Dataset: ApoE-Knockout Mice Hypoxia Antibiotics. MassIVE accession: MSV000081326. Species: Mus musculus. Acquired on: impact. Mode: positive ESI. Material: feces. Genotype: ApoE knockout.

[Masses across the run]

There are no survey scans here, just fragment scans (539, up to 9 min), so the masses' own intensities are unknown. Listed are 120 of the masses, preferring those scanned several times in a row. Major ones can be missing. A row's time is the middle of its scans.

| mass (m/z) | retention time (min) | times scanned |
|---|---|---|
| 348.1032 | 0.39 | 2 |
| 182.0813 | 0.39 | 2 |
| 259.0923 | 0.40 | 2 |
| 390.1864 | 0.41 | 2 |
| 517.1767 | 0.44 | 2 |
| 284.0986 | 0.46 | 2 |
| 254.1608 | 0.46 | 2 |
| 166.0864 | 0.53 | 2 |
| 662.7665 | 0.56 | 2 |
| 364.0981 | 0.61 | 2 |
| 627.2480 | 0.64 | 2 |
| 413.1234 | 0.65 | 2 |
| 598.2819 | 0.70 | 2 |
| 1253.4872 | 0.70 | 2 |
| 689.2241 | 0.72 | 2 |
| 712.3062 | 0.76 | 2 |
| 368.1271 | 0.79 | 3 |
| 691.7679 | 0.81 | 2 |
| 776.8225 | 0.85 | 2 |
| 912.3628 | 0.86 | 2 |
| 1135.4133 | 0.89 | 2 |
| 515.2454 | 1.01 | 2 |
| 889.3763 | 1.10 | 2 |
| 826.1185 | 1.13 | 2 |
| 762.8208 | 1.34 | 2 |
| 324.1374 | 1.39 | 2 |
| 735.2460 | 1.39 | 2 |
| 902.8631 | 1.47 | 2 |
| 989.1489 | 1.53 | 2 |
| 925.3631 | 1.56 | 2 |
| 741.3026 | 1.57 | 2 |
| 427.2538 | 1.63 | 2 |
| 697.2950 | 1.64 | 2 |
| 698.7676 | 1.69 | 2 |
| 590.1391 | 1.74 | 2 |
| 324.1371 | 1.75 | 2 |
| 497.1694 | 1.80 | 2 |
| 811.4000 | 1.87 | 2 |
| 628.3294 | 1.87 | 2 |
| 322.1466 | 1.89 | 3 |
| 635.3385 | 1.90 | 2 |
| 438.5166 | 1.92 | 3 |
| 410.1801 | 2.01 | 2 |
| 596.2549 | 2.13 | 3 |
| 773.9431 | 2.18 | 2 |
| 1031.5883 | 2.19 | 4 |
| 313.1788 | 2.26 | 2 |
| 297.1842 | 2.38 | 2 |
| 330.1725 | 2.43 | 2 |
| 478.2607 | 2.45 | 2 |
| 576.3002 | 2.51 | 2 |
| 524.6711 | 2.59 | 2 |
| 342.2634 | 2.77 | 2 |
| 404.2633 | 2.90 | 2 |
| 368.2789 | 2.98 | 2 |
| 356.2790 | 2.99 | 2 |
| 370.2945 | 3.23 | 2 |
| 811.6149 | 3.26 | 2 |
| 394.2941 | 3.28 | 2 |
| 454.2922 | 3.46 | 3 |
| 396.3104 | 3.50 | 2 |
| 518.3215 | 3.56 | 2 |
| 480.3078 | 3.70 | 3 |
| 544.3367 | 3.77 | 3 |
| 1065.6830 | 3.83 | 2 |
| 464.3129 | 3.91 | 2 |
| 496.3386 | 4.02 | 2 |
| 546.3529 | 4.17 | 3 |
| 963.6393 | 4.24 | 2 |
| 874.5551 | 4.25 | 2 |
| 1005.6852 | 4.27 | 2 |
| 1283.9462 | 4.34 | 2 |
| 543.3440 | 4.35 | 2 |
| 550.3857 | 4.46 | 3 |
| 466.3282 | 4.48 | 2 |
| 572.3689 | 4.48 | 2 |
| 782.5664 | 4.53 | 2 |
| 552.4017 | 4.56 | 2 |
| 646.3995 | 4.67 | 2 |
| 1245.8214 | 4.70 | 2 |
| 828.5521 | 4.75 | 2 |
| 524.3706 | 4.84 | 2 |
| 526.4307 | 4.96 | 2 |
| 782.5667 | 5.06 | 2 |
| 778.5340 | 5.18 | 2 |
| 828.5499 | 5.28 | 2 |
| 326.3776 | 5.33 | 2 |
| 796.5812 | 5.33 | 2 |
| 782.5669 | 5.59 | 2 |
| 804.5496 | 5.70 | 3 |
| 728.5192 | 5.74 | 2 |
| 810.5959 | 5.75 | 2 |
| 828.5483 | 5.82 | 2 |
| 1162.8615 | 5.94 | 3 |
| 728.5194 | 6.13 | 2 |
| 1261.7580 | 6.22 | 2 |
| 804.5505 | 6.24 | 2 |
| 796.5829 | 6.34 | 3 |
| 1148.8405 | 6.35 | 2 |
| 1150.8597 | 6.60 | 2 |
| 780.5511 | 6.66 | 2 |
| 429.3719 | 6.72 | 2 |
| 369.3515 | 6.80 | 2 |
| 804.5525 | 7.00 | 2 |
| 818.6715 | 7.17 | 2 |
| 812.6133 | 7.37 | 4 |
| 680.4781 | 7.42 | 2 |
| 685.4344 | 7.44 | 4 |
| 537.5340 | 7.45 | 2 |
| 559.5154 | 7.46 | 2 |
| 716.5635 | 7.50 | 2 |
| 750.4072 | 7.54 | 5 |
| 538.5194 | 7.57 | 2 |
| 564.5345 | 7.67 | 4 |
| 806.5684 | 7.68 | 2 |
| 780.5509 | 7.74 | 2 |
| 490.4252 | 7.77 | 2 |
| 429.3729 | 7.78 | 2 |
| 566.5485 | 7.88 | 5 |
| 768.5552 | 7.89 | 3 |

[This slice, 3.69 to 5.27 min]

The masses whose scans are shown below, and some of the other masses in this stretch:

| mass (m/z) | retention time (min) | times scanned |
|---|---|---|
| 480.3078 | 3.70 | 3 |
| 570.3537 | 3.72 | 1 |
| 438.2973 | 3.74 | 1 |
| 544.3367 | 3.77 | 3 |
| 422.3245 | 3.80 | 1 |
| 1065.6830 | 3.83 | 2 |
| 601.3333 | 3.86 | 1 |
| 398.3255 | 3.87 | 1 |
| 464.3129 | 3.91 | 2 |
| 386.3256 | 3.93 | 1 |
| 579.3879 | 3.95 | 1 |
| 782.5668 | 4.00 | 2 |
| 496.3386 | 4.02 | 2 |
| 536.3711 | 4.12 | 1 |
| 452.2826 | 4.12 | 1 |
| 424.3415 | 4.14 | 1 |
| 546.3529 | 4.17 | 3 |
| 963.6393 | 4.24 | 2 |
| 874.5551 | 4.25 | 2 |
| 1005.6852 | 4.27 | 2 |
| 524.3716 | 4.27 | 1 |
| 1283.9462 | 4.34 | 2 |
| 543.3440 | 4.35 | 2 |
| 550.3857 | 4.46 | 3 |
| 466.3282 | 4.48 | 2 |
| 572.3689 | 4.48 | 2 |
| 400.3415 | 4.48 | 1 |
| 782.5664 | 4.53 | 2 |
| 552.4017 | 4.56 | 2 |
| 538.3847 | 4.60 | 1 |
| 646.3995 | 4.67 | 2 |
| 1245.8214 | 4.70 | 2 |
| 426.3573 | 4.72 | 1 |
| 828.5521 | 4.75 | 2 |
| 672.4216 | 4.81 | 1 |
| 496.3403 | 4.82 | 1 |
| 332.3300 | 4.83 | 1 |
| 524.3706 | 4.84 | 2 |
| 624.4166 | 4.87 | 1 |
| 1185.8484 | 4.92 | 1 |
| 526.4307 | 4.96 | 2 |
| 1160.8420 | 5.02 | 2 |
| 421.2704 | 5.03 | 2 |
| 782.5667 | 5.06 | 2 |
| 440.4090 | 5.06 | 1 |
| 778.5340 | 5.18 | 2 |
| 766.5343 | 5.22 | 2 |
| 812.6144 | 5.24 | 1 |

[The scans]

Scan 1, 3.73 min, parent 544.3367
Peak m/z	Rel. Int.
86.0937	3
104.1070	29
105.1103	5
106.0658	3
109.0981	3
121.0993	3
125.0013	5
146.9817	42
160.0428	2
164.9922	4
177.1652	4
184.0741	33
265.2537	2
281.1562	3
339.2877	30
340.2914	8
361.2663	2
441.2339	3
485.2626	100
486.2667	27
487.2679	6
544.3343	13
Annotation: Likely formula C26H52NO7P ([M+Na]+, ion C26H52NNaO7P+). Confidence 0.91. Class: Glycerophospholipids.
Annotated peaks:
- m/z 544.3343 C26H52NNaO7P+ (precursor)
- m/z 485.2626 C23H43NaO7P+ (C3H9N lost)
- m/z 146.9817 C2H5NaO4P+
- m/z 104.1070 C5H14NO+

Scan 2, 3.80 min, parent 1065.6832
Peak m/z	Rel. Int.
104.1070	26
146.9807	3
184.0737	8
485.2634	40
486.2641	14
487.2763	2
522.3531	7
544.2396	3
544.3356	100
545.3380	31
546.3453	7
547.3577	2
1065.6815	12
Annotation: Appears at about the same time as scan 1, and the two masses fit one molecule, C26H52NO7P, as [M+Na]+ there and [2M+Na]+ here. The ion is then C52H104N2NaO14P2+.

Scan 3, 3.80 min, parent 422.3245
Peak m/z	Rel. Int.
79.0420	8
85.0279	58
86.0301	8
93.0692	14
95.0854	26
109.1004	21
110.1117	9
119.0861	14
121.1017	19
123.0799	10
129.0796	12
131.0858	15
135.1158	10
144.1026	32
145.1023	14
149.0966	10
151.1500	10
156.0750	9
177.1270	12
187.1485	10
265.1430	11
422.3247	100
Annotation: Composition C25H44NO4+; not identified further. Confidence 0.98.
Annotated peaks:
- m/z 422.3247 C25H44NO4+ (precursor)
- m/z 265.1430 C15H21O4+
- m/z 187.1485 C14H19+
- m/z 177.1270 C12H17O+
- m/z 149.0966 C10H13O+
- m/z 144.1026 C7H14NO2+
- m/z 135.1158 C10H15+
- m/z 131.0858 C10H11+
- m/z 123.0799 C8H11O+
- m/z 121.1017 C9H13+
- m/z 119.0861 C9H11+
- m/z 109.1004 C8H13+
- m/z 95.0854 C7H11+
- m/z 93.0692 C7H9+
- m/z 85.0279 C4H5O2+
- m/z 79.0420 C5H5N+•

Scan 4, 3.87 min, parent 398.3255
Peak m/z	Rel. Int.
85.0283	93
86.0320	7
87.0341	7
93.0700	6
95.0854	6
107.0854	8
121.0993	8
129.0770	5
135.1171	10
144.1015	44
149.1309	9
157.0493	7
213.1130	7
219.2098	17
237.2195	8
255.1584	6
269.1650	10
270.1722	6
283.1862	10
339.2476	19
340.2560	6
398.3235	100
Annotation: Composition C23H44NO4+; not identified further. Confidence 1.00.
Annotated peaks:
- m/z 398.3235 C23H44NO4+ (precursor)
- m/z 255.1584 C14H23O4+
- m/z 237.2195 C16H29O+
- m/z 219.2098 C16H27+
- m/z 213.1130 C11H17O4+
- m/z 157.0493 C7H9O4+
- m/z 149.1309 C11H17+
- m/z 144.1015 C7H14NO2+
- m/z 135.1171 C10H15+
- m/z 107.0854 C8H11+
- m/z 95.0854 C7H11+
- m/z 93.0700 C7H9+
- m/z 85.0283 C4H5O2+

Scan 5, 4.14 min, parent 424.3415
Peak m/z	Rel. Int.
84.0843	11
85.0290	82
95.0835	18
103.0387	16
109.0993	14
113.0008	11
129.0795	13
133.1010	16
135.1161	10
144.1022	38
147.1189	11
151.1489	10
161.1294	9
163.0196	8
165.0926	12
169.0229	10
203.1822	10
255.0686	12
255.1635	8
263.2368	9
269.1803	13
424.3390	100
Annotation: Composition C25H46NO4+; not identified further. Confidence 0.95.
Annotated peaks:
- m/z 424.3390 C25H46NO4+ (precursor)
- m/z 263.2368 C18H31O+
- m/z 144.1022 C7H14NO2+
- m/z 135.1161 C10H15+
- m/z 133.1010 C10H13+
- m/z 103.0387 C4H7O3+
- m/z 85.0290 C4H5O2+

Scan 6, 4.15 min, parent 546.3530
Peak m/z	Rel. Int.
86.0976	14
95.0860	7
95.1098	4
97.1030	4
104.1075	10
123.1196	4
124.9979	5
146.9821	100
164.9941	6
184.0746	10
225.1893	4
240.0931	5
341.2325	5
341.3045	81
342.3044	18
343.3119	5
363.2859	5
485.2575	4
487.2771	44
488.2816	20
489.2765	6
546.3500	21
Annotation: Likely the lipid LPC 18:0 (C26H54NO7P, [M+Na]+). Confidence 0.75.
Annotated peaks:
- m/z 546.3500 C26H54NNaO7P+ (precursor)
- m/z 487.2771 C23H45NaO7P+ (C3H9N lost)
- m/z 341.3045 C21H41O3+
- m/z 146.9821 C2H5NaO4P+
- m/z 104.1075 C5H14NO+
- m/z 95.0860 C7H11+

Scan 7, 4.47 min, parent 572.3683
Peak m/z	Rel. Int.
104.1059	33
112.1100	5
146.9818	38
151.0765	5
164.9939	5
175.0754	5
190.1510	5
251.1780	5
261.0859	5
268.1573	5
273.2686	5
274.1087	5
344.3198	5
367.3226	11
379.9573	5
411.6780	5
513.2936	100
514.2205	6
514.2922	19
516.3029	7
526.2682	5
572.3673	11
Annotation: Likely the lipid LPC 20:1 (C28H56NO7P, [M+Na]+). Confidence 0.84.
Annotated peaks:
- m/z 572.3673 C28H56NNaO7P+ (precursor)
- m/z 516.3029 C24H48NNaO7P+ (C4H8 lost)
- m/z 514.2922 C24H46NNaO7P+ (C4H10 lost)
- m/z 513.2936 C25H47NaO7P+ (C3H9N lost)
- m/z 175.0754 C11H11O2+
- m/z 146.9818 C2H5NaO4P+
- m/z 104.1059 C5H14NO+

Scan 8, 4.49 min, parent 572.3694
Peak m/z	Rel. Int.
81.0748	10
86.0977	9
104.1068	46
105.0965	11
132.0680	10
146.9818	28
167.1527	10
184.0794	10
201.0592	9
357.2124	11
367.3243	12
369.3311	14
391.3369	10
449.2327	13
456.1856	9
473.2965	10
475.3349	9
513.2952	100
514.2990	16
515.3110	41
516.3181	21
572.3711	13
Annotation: A weak lead: LPC 20:1, C28H56NO7P, [M+Na]+. Confidence 0.59.
Annotated peaks:
- m/z 572.3711 C28H56NNaO7P+ (precursor)
- m/z 515.3110 C25H49NaO7P+ (C3H7N lost)
- m/z 513.2952 C25H47NaO7P+ (C3H9N lost)
- m/z 473.2965 C23H47NaO6P+ (C5H9NO lost)
- m/z 367.3243 C26H41N+•
- m/z 146.9818 C2H5NaO4P+
- m/z 104.1068 C5H14NO+

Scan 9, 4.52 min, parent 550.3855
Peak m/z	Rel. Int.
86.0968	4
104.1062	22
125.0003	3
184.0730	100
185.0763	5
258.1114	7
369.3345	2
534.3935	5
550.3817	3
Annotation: Appears at about the same time as scan 7, and together they fit one molecule, C28H56NO7P, as [M+Na]+ there and [M+H]+ here. Level 3: LPC 20:1 | C28H56NO7P | [M+H]+.
Annotated peaks:
- m/z 550.3817 C28H57NO7P+ (precursor)
- m/z 184.0730 C5H15NO4P+
- m/z 104.1062 C5H14NO+

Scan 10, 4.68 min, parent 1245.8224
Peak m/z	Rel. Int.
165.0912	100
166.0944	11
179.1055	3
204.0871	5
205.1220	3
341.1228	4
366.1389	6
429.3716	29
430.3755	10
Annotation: Best ion formula, uncertain: C70H117O18+. Confidence 0.77.
Annotated peaks:
- m/z 429.3716 C29H49O2+
- m/z 165.0912 C10H13O2+

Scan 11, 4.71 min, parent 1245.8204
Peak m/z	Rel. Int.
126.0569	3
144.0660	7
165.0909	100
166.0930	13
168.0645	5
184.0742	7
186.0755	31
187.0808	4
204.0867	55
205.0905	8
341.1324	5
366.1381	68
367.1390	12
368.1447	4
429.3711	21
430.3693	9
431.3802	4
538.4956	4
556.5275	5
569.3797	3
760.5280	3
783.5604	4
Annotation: Best ion formula, uncertain: C70H117O18+. Confidence 0.59.
Annotated peaks:
- m/z 783.5604 C44H79O11+
- m/z 429.3711 C29H49O2+
- m/z 366.1381 C29H18+•
- m/z 341.1324 C27H17+
- m/z 165.0909 C10H13O2+

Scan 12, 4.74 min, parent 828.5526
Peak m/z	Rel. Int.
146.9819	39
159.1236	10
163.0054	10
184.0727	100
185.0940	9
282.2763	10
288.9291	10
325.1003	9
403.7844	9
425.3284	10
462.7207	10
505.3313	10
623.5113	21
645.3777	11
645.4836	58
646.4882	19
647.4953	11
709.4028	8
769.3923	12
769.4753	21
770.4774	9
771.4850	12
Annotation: A weak lead: PC 40:9, C48H78NO8P, [M+H]+. Confidence 0.63.
Annotated peaks:
- m/z 771.4850 C44H70NO8P+•
- m/z 769.4753 C45H70O8P+ (C3H9N lost)
- m/z 645.3777 C36H56NO7P+•
- m/z 623.5113 C38H72O4P+
- m/z 505.3313 C33H45O4+
- m/z 282.2763 C18H36NO+
- m/z 185.0940 C6H18O4P+
- m/z 184.0727 C5H15NO4P+

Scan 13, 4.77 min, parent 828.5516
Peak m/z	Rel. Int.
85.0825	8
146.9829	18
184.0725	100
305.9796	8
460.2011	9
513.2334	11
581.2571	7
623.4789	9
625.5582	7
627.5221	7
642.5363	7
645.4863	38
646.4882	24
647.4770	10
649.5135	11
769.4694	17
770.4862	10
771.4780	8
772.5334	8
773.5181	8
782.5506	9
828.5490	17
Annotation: Likely the lipid PC 40:9 (C48H78NO8P, [M+H]+). Confidence 0.76.
Annotated peaks:
- m/z 828.5490 C48H79NO8P+ (precursor)
- m/z 623.4789 C37H68O5P+
- m/z 184.0725 C5H15NO4P+
- m/z 146.9829 C4H4O4P+

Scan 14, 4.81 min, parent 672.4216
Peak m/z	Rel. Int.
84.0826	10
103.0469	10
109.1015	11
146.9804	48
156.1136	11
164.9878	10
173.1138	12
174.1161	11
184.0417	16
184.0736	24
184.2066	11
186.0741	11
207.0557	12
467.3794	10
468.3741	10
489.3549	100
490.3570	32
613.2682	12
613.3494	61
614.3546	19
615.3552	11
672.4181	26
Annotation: Likely the lipid PC 25:1;O (C33H64NO9P, [M+Na]+). Confidence 0.78.
Annotated peaks:
- m/z 672.4181 C33H64NNaO9P+ (precursor)
- m/z 613.3494 C30H55NaO9P+ (C3H9N lost)
- m/z 186.0741 C6H13NNaO4+
- m/z 184.2066 C12H26N+
- m/z 146.9804 C2H5NaO4P+
- m/z 109.1015 C8H13+

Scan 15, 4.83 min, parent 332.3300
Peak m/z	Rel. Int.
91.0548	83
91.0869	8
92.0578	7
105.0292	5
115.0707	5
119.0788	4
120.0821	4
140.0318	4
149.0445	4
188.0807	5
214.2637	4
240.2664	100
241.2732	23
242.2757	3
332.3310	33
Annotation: [M]+ of C23H42N; probably Benzyl-dimethyl-tetradecylammonium, CCCCCCCCCCCCCC[N+](C)(C)Cc1ccccc1 or a near isomer. This scan alone may not settle the call. Confidence 0.90.
Annotated peaks:
- m/z 332.3310 C23H42N+ (precursor)
- m/z 240.2664 C16H34N+ (C7H8 lost)
- m/z 91.0548 C7H7+

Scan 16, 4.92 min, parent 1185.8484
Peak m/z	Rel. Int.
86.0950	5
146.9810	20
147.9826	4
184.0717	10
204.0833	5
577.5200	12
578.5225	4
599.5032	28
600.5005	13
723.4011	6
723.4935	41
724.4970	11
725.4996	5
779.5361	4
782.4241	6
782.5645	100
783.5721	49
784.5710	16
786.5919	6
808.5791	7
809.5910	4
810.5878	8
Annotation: Best ion formula, uncertain: C62H110N11O11+. What was isolated is the M+1 isotope of that ion. Confidence 0.71.

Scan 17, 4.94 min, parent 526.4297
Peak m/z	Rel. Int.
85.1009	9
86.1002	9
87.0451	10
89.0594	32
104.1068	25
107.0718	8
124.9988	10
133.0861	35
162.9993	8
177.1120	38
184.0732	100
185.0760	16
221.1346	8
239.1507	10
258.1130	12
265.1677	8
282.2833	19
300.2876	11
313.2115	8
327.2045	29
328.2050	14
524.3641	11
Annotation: Fragments with one fitting formula: 133.0861 C6H13O3+, 104.1068 C5H14NO+, 89.0594 C4H9O2+, 85.1009 C6H13+. Often a marker: 133.0861 (polyethylene glycol unit), 104.1068 (choline), 89.0594 (polyethylene glycol unit); isomers are possible.

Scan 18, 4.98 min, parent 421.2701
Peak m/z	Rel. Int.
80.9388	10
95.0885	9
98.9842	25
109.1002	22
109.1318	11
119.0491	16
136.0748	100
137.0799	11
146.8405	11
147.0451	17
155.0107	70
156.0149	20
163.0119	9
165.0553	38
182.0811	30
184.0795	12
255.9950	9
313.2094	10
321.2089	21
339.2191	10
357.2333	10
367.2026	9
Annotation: Best ion formula, uncertain: C23H37N2O5+. Confidence 0.59. Class: Carboxylic acids and derivatives.
Annotated peaks:
- m/z 321.2089 C22H27NO+•
- m/z 313.2094 C16H29N2O4+
- m/z 182.0811 C9H12NO3+
- m/z 165.0553 C9H9O3+
- m/z 136.0748 C8H10NO+
- m/z 119.0491 C8H7O+
- m/z 109.1002 C8H13+
Structure candidates for C23H36N2O5 [M+H]+, most likely first:
- CCCCCCCCCCCC(=O)NCC(=O)NC(Cc1ccc(O)cc1)C(=O)O (in silico) (0.12)
- other (0.88)

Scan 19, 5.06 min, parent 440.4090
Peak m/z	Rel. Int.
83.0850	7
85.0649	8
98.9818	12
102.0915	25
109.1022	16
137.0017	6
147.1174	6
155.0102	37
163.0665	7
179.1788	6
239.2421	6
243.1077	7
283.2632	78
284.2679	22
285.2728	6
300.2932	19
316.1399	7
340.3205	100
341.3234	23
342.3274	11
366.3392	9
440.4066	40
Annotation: Likely formula C27H53NO3 ([M+H]+, ion C27H54NO3+). Confidence 0.77.
Annotated peaks:
- m/z 440.4066 C27H54NO3+ (precursor)
- m/z 340.3205 C21H42NO2+
- m/z 283.2632 C18H35O2+
- m/z 179.1788 C13H23+
- m/z 147.1174 C11H15+
- m/z 102.0915 C5H12NO+
- m/z 85.0649 C5H9O+
- m/z 83.0850 C6H11+
Structure candidates for C27H53NO3 [M+H]+, most likely first:
- CCCCCCCCCCCCCCCC(=O)OCCN1C(C)(C)CC(O)CC1(C)C (in silico) (0.20)
- other (0.80)

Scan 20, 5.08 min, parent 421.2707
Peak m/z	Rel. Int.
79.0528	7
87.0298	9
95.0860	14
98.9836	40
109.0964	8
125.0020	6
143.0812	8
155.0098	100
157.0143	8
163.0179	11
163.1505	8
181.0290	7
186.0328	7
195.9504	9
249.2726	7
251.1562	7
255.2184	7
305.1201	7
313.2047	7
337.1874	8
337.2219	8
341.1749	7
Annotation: Likely formula C21H41O6P ([M+H]+, ion C21H42O6P+). Confidence 0.71.
Annotated peaks:
- m/z 155.0098 C3H8O5P+
- m/z 98.9836 H4O4P+
- m/z 95.0860 C7H11+
Structure candidates for C21H41O6P [M+H]+, most likely first:
- CPA(18:0/0:0), CCCCCCCCCCCCCCCCCC(=O)OCC1COP(=O)(O)O1 (0.23)
- CCCCCCCC=CCCCCCCCCC1OCC(COP(=O)(O)O)O1 (0.14)
- CCCCCCCCC=CCCCCCCCC1OCC(COP(=O)(O)O)O1 (0.07)
- other (0.56)

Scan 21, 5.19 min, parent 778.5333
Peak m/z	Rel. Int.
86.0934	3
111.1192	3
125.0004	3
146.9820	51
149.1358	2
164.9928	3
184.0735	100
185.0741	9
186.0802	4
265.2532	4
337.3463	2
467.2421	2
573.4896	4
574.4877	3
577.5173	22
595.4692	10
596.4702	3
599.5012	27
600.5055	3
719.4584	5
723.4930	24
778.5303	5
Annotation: Lipid PC 36:6 (C44H76NO8P, [M+H]+); chains and positions are not fixed. This scan alone may not settle the call. Confidence 0.91.
Annotated peaks:
- m/z 778.5303 C44H77NO8P+ (precursor)
- m/z 723.4930 C41H72O8P+ (C3H5N lost)
- m/z 719.4584 C41H68O8P+ (C3H9N lost)
- m/z 599.5012 C39H67O4+
- m/z 577.5173 C37H69O4+
- m/z 184.0735 C5H15NO4P+

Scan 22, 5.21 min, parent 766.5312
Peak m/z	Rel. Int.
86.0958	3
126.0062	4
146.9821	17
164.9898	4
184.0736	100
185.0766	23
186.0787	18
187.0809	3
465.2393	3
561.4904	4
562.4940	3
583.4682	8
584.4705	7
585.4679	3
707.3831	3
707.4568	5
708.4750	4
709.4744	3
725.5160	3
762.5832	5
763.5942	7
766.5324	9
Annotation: Likely formula C43H76NO8P ([M+H]+, ion C43H77NO8P+). Confidence 0.75. Class: Glycerophospholipids.
Annotated peaks:
- m/z 766.5324 C43H77NO8P+ (precursor)
- m/z 184.0736 C5H15NO4P+

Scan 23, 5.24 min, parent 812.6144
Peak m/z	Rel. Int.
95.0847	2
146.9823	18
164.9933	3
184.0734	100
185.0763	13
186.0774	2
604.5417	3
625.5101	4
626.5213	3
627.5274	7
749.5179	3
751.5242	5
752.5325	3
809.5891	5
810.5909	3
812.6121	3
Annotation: Likely formula C46H86NO8P ([M+H]+, ion C46H87NO8P+). Confidence 0.94.
Annotated peaks:
- m/z 812.6121 C46H87NO8P+ (precursor)
- m/z 184.0734 C5H15NO4P+

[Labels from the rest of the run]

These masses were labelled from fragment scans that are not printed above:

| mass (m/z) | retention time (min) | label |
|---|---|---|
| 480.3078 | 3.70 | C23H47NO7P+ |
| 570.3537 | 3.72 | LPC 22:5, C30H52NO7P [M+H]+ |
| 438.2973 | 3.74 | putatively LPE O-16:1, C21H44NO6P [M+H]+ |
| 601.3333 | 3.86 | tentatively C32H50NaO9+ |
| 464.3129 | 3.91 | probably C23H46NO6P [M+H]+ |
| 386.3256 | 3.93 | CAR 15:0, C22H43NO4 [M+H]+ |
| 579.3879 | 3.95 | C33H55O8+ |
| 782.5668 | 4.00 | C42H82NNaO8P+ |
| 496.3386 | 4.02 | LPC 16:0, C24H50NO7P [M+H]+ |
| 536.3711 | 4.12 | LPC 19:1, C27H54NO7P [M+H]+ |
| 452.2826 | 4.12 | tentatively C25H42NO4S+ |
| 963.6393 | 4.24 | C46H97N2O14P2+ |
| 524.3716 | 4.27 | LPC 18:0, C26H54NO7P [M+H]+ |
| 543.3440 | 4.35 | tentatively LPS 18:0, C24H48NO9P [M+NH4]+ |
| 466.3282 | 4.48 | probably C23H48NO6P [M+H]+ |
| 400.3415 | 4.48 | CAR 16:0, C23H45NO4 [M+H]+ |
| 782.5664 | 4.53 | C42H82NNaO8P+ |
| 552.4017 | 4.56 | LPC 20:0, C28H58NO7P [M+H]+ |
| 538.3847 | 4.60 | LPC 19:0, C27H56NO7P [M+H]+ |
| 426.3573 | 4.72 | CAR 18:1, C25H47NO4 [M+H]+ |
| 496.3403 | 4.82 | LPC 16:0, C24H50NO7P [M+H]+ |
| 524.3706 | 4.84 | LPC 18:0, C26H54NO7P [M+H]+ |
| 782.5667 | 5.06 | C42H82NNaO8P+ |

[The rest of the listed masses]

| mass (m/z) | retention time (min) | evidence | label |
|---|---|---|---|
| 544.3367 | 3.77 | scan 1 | probably C26H52NO7P [M+Na]+ |
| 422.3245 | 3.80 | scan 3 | C25H44NO4+ |
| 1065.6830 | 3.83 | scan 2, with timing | probably [2M+Na]+ of the molecule that gives 544.3367 (C26H52NO7P) |
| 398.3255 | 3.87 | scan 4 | C23H44NO4+ |
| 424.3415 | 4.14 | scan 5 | C25H46NO4+ |
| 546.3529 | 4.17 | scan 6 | likely LPC 18:0, C26H54NO7P [M+Na]+ |
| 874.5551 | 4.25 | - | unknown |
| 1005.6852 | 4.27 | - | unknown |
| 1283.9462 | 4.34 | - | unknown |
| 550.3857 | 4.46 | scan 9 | LPC 20:1, C28H56NO7P [M+H]+ |
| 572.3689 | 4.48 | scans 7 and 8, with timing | probably [M+Na]+ of the molecule that gives 550.3857 (LPC 20:1) |
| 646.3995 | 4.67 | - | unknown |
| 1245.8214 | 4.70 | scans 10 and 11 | tentatively C70H117O18+ |
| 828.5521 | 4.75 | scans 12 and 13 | likely PC 40:9, C48H78NO8P [M+H]+ |
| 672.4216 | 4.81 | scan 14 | likely PC 25:1;O, C33H64NO9P [M+Na]+ |
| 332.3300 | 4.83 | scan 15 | likely Benzyl-dimethyl-tetradecylammonium or an isomer, C23H42N [M]+, usually a lab contaminant |
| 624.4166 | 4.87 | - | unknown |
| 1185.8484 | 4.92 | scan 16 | perhaps an isotope peak of C62H110N11O11+ |
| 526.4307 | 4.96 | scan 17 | unknown |
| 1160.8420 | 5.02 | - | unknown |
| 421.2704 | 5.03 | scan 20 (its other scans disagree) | probably C21H41O6P [M+H]+ |
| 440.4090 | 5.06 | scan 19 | probably C27H53NO3 [M+H]+ |
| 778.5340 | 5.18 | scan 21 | likely PC 36:6, C44H76NO8P [M+H]+ |
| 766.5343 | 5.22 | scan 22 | probably C43H76NO8P [M+H]+ |
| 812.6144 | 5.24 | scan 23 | probably C46H86NO8P [M+H]+ |

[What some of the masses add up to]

- At 3.77 min, 2 masses probably come from one molecule, C26H52NO7P: 544.3367 [M+Na]+ and 1065.6830 [2M+Na]+.
- At 4.46 min, 2 masses probably come from one molecule, LPC 20:1 (C28H56NO7P): 550.3857 [M+H]+ and 572.3689 [M+Na]+.